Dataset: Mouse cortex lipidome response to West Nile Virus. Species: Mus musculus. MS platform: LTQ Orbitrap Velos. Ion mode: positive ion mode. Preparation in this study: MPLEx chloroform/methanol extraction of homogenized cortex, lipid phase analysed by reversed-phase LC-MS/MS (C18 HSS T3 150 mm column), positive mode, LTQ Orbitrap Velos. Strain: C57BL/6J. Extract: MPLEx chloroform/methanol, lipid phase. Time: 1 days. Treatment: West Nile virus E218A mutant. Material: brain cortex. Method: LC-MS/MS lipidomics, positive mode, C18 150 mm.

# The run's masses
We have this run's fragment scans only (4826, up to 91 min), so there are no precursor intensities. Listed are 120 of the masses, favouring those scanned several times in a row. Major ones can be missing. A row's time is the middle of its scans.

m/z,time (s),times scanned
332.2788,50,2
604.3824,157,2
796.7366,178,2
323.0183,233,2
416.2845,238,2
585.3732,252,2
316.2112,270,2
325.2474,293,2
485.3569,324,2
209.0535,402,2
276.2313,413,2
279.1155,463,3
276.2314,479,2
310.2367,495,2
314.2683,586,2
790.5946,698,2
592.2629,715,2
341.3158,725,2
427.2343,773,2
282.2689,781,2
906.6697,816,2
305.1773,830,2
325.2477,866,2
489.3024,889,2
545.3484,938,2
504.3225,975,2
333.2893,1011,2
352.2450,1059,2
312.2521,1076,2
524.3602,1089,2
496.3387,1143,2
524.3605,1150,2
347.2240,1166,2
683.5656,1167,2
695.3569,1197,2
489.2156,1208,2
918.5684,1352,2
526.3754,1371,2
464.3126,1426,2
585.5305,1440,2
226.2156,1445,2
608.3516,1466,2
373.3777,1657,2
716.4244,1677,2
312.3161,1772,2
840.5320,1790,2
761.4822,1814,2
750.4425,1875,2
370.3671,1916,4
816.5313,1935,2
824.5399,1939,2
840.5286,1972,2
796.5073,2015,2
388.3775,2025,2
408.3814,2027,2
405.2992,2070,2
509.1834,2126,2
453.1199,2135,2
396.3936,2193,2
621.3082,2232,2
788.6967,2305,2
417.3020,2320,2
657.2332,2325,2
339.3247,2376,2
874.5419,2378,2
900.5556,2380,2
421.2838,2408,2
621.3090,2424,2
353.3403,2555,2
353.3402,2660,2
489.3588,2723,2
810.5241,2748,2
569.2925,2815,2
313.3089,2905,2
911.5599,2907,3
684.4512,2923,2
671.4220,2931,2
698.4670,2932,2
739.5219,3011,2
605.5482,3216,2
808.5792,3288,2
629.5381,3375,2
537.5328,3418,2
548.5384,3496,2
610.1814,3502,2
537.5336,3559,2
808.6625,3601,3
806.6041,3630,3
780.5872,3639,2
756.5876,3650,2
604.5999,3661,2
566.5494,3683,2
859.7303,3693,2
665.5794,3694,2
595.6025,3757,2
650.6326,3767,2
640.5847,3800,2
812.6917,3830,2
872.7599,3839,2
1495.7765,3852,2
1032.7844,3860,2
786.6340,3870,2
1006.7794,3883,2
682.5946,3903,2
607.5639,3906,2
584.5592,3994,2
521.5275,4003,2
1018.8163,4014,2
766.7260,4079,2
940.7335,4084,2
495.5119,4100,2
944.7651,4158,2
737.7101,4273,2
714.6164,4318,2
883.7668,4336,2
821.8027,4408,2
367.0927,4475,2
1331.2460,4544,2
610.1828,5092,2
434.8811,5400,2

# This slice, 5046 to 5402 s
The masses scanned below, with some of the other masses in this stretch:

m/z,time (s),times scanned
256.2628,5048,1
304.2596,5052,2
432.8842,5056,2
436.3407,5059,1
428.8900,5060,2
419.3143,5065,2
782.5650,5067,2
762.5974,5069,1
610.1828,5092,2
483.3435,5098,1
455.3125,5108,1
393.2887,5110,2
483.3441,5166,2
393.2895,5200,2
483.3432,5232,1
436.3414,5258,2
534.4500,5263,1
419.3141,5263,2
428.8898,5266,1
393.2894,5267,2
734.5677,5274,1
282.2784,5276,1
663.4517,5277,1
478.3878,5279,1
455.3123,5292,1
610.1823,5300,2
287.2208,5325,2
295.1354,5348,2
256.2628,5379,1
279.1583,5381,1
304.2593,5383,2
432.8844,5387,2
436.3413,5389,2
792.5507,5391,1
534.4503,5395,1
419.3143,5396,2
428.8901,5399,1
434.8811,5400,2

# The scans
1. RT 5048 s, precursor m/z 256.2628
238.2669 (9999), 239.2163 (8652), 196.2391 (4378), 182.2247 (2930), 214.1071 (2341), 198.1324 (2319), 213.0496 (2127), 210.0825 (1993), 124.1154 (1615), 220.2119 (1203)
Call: Ion formula probably C16H34NO+.

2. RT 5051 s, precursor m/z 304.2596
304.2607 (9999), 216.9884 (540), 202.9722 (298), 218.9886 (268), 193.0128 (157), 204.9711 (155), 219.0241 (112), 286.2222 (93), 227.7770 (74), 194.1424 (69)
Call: The ion is C18H35NNaO+. This ion alone may not settle the call.

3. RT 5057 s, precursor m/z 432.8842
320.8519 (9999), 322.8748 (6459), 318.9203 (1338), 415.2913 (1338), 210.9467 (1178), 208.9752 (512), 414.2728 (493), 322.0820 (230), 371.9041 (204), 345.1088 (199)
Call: Reads as inorganic or metal-containing ion. Estimated probability 0.80.

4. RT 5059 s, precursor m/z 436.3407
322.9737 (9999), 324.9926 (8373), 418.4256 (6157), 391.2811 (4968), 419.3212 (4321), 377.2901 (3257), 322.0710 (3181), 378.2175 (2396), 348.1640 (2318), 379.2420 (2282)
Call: Ion formula probably C26H46NO4+. A better scan would help confirm this. Some main peaks are unassigned, so the spectrum may be mixed.

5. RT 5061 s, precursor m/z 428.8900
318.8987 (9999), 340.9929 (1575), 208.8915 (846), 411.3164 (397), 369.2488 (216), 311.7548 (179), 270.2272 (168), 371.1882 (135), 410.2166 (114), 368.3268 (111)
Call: Reads as inorganic or metal-containing ion. A better scan would help confirm this. Estimated probability 0.78.

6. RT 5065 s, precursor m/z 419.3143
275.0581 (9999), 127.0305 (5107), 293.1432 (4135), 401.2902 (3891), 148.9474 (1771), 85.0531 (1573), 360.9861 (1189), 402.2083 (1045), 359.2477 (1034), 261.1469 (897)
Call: Ion formula probably C26H43O4+. Some main peaks are unassigned, so the spectrum may be mixed.

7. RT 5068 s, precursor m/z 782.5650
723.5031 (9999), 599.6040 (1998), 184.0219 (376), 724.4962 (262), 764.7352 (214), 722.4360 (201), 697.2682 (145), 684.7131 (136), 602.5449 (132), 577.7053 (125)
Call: Ion formula probably C42H82NNaO8P+. Some main peaks are unassigned, so the spectrum may be mixed.

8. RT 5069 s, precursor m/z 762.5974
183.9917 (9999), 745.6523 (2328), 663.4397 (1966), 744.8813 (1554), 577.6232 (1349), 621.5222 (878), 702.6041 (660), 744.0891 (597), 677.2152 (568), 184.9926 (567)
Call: Ion formula probably C42H85NO8P+. Estimated probability 0.60. Class: Glycerophospholipids.
Annotated peaks:
621.5222 C35H74O6P+ (C7H11NO2 lost)
183.9917 C7H5O4P+•

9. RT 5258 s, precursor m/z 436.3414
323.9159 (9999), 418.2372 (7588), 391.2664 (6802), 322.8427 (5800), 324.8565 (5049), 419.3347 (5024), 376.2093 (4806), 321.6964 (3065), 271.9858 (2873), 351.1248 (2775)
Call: Ion formula probably C26H46NO4+. Some main peaks are unassigned, so the spectrum may be mixed.

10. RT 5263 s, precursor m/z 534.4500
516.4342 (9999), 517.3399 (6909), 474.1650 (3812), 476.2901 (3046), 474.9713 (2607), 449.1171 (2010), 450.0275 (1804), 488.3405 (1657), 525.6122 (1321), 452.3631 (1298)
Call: Ion formula probably C33H60NO4+.

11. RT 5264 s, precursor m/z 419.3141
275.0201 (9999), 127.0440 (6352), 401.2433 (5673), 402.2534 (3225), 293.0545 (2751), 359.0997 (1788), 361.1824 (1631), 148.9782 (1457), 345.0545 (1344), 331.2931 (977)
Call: Ion formula probably C26H43O4+. Some main peaks are unassigned, so the spectrum may be mixed.

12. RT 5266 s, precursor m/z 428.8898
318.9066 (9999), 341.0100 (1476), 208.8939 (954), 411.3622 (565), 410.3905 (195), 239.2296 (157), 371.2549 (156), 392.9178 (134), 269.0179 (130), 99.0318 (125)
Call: The ion is C9H16Cl6O4P+. A better scan would help confirm this. Some main peaks are unassigned, so the spectrum may be mixed.

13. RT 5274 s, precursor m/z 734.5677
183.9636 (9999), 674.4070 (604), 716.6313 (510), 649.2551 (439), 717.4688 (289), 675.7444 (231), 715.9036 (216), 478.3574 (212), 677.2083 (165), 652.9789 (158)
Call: The ion is C40H81NO8P+. A better scan would help confirm this. Estimated probability 0.96.
Annotated peaks:
183.9636 C2H3NO7P+

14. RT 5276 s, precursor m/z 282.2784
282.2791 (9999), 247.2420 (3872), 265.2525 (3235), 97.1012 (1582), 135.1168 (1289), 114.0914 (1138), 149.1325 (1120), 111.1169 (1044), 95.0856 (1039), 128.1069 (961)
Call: A weak lead: FA 18:1 amide, C18H35NO, [M+H]+. Estimated probability 0.50.
Annotated peaks:
282.2791 C18H36NO+ (precursor)
265.2525 C18H33O+ (NH3 lost)
247.2420 C18H31+ (H2O + NH3 lost)
149.1325 C11H17+
135.1168 C10H15+
128.1069 C7H14NO+ (C11H22 lost)
114.0914 C6H12NO+ (C12H24 lost)
111.1169 C8H15+ (C10H21NO lost)
97.1012 C7H13+ (C11H23NO lost)
95.0856 C7H11+ (C11H25NO lost)

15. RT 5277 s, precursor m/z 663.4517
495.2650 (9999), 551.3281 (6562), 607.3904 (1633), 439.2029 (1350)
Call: Likely Tris(2,4-di-tert-butylphenyl)phosphate, CC(C)(C)c1ccc(OP(=O)(Oc2ccc(C(C)(C)C)cc2C(C)(C)C)Oc2ccc(C(C)(C)C)cc2C(C)(C)C)c(C(C)(C)C)c1 (C42H63O4P, [M+H]+). Estimated probability 0.80.
Possible structures for C42H63O4P [M+H]+ (probability):
0.80 Tris(2,4-di-tert-butylphenyl)phosphate, CC(C)(C)c1ccc(OP(=O)(Oc2ccc(C(C)(C)C)cc2C(C)(C)C)Oc2ccc(C(C)(C)C)cc2C(C)(C)C)c(C(C)(C)C)c1
0.04 tris(3,5-ditert-butylphenyl) phosphate, CC(C)(C)c1cc(OP(=O)(Oc2cc(C(C)(C)C)cc(C(C)(C)C)c2)Oc2cc(C(C)(C)C)cc(C(C)(C)C)c2)cc(C(C)(C)C)c1
0.16 not listed
Annotated peaks:
607.3904 C38H56O4P+ (C4H8 lost)
551.3281 C34H48O4P+ (C8H16 lost)
495.2650 C30H40O4P+ (C12H24 lost)
439.2029 C26H32O4P+

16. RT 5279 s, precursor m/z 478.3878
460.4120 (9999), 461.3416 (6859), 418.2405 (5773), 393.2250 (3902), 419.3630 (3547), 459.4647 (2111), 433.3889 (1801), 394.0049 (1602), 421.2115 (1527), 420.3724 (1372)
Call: Ion formula probably C29H52NO4+. A better scan would help confirm this.

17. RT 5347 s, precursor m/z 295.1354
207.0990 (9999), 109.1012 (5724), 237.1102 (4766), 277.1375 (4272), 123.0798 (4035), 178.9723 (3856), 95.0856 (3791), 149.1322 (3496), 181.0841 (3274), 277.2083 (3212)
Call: Low-mass fragments fit 149.1322 C11H17+, 109.1012 C8H13+, 95.0856 C7H11+. No formula scored well. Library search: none.

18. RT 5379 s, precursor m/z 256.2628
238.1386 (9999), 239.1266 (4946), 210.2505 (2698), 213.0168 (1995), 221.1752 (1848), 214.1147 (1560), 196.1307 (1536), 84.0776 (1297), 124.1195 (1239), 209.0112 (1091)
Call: Ion formula probably C16H34NO+. A better scan would help confirm this.

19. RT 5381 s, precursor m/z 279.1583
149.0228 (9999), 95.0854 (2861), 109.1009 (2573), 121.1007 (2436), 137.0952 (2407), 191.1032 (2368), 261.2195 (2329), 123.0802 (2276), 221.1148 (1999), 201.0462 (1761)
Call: C16H23O4+; most likely C16H22O4 as [M+H]+. No structure assigned. Estimated probability 0.89. Class: Benzene and substituted derivatives.
Annotated peaks:
149.0228 C8H5O3+ (C8H18O lost)
137.0952 C9H13O+ (C7H10O3 lost)
123.0802 C8H11O+ (C8H12O3 lost)
121.1007 C9H13+ (C7H10O4 lost)
109.1009 C8H13+ (C8H10O4 lost)
95.0854 C7H11+ (C9H12O4 lost)

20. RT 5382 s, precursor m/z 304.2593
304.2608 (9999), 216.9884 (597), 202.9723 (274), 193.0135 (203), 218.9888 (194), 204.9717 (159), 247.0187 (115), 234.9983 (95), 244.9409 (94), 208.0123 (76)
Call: The ion is C18H35NNaO+. This ion alone may not settle the call.

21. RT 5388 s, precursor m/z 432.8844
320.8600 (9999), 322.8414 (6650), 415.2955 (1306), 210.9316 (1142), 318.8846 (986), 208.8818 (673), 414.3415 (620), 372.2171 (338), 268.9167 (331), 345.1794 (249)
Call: Reads as inorganic or metal-containing ion. A better scan would help confirm this. Estimated probability 0.78.

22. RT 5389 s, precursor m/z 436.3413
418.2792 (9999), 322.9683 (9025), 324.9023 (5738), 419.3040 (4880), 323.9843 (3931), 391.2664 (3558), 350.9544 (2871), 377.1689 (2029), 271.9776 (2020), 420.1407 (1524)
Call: Ion formula probably C26H46NO4+. Some main peaks are unassigned, so the spectrum may be mixed.

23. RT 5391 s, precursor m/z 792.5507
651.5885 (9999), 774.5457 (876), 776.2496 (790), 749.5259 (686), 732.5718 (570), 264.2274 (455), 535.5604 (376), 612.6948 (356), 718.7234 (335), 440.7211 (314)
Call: The ion is C45H79NO8P+. A better scan would help confirm this.

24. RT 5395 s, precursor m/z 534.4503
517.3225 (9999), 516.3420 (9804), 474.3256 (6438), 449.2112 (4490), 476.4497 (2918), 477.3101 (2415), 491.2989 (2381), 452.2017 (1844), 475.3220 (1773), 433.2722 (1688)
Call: Ion formula probably C33H60NO4+. A better scan would help confirm this. Some main peaks are unassigned, so the spectrum may be mixed.

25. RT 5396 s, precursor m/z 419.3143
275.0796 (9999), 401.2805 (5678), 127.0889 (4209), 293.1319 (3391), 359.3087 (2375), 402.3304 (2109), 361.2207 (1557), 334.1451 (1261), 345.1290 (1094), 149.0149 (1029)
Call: Ion formula probably C26H43O4+. A better scan would help confirm this. Some main peaks are unassigned, so the spectrum may be mixed.

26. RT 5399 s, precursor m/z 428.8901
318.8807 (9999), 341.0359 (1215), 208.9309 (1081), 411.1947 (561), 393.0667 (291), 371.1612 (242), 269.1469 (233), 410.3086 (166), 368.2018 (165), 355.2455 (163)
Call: The ion is C9H16Cl6O4P+. A better scan would help confirm this.

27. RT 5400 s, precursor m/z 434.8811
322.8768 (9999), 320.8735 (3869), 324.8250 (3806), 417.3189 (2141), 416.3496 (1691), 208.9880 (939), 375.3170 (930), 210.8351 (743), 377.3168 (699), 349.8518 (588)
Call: Reads as inorganic or metal-containing ion. A better scan would help confirm this. Estimated probability 0.78.

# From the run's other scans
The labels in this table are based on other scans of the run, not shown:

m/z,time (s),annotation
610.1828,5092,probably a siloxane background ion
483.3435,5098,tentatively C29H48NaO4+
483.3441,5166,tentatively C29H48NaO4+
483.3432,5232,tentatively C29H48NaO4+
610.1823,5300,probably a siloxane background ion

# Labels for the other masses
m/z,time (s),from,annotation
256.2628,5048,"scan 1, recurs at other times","tentatively C16H34NO+ (perhaps background, or a peak's tail)"
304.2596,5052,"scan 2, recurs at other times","probably C18H35NNaO+ (perhaps background, or a peak's tail)"
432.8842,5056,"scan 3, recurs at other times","probably an inorganic or metal-containing ion (perhaps background, or a peak's tail)"
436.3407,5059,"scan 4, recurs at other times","tentatively C26H46NO4+ (the spectrum may be mixed) (perhaps background, or a peak's tail)"
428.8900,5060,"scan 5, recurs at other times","probably an inorganic or metal-containing ion (perhaps background, or a peak's tail)"
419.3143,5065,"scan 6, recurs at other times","tentatively C26H43O4+ (the spectrum may be mixed) (perhaps background, or a peak's tail)"
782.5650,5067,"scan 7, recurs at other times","tentatively C42H82NNaO8P+ (the spectrum may be mixed) (perhaps background, or a peak's tail)"
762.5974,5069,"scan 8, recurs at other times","tentatively C42H85NO8P+ (perhaps background, or a peak's tail)"
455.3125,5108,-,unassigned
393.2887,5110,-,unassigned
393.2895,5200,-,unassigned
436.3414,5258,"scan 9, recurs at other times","tentatively C26H46NO4+ (the spectrum may be mixed) (perhaps background, or a peak's tail)"
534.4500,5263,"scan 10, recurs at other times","tentatively C33H60NO4+ (perhaps background, or a peak's tail)"
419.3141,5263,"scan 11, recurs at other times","tentatively C26H43O4+ (the spectrum may be mixed) (perhaps background, or a peak's tail)"
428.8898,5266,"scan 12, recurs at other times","probably C9H16Cl6O4P+ (the spectrum may be mixed) (perhaps background, or a peak's tail)"
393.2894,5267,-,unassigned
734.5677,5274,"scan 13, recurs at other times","probably C40H81NO8P+ (perhaps background, or a peak's tail)"
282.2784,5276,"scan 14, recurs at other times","tentatively FA 18:1 amide, C18H35NO [M+H]+, usually a lab contaminant (perhaps background, or a peak's tail)"
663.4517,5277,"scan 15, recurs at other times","likely Tris(2,4-di-tert-butylphenyl)phosphate, C42H63O4P [M+H]+, usually a lab contaminant (perhaps background, or a peak's tail)"
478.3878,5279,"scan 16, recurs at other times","tentatively C29H52NO4+ (perhaps background, or a peak's tail)"
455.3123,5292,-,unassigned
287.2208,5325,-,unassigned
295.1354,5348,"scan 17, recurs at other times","unassigned (perhaps background, or a peak's tail)"
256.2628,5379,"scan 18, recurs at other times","tentatively C16H34NO+ (perhaps background, or a peak's tail)"
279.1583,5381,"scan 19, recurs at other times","probably C16H22O4 [M+H]+ (perhaps background, or a peak's tail)"
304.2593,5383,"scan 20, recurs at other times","probably C18H35NNaO+ (perhaps background, or a peak's tail)"
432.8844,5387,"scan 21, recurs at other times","probably an inorganic or metal-containing ion (perhaps background, or a peak's tail)"
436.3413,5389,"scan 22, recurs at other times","tentatively C26H46NO4+ (the spectrum may be mixed) (perhaps background, or a peak's tail)"
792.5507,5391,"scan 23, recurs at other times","probably C45H79NO8P+ (perhaps background, or a peak's tail)"
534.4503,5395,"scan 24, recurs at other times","tentatively C33H60NO4+ (the spectrum may be mixed) (perhaps background, or a peak's tail)"
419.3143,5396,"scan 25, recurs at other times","tentatively C26H43O4+ (the spectrum may be mixed) (perhaps background, or a peak's tail)"
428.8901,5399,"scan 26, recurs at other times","probably C9H16Cl6O4P+ (perhaps background, or a peak's tail)"
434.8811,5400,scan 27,probably an inorganic or metal-containing ion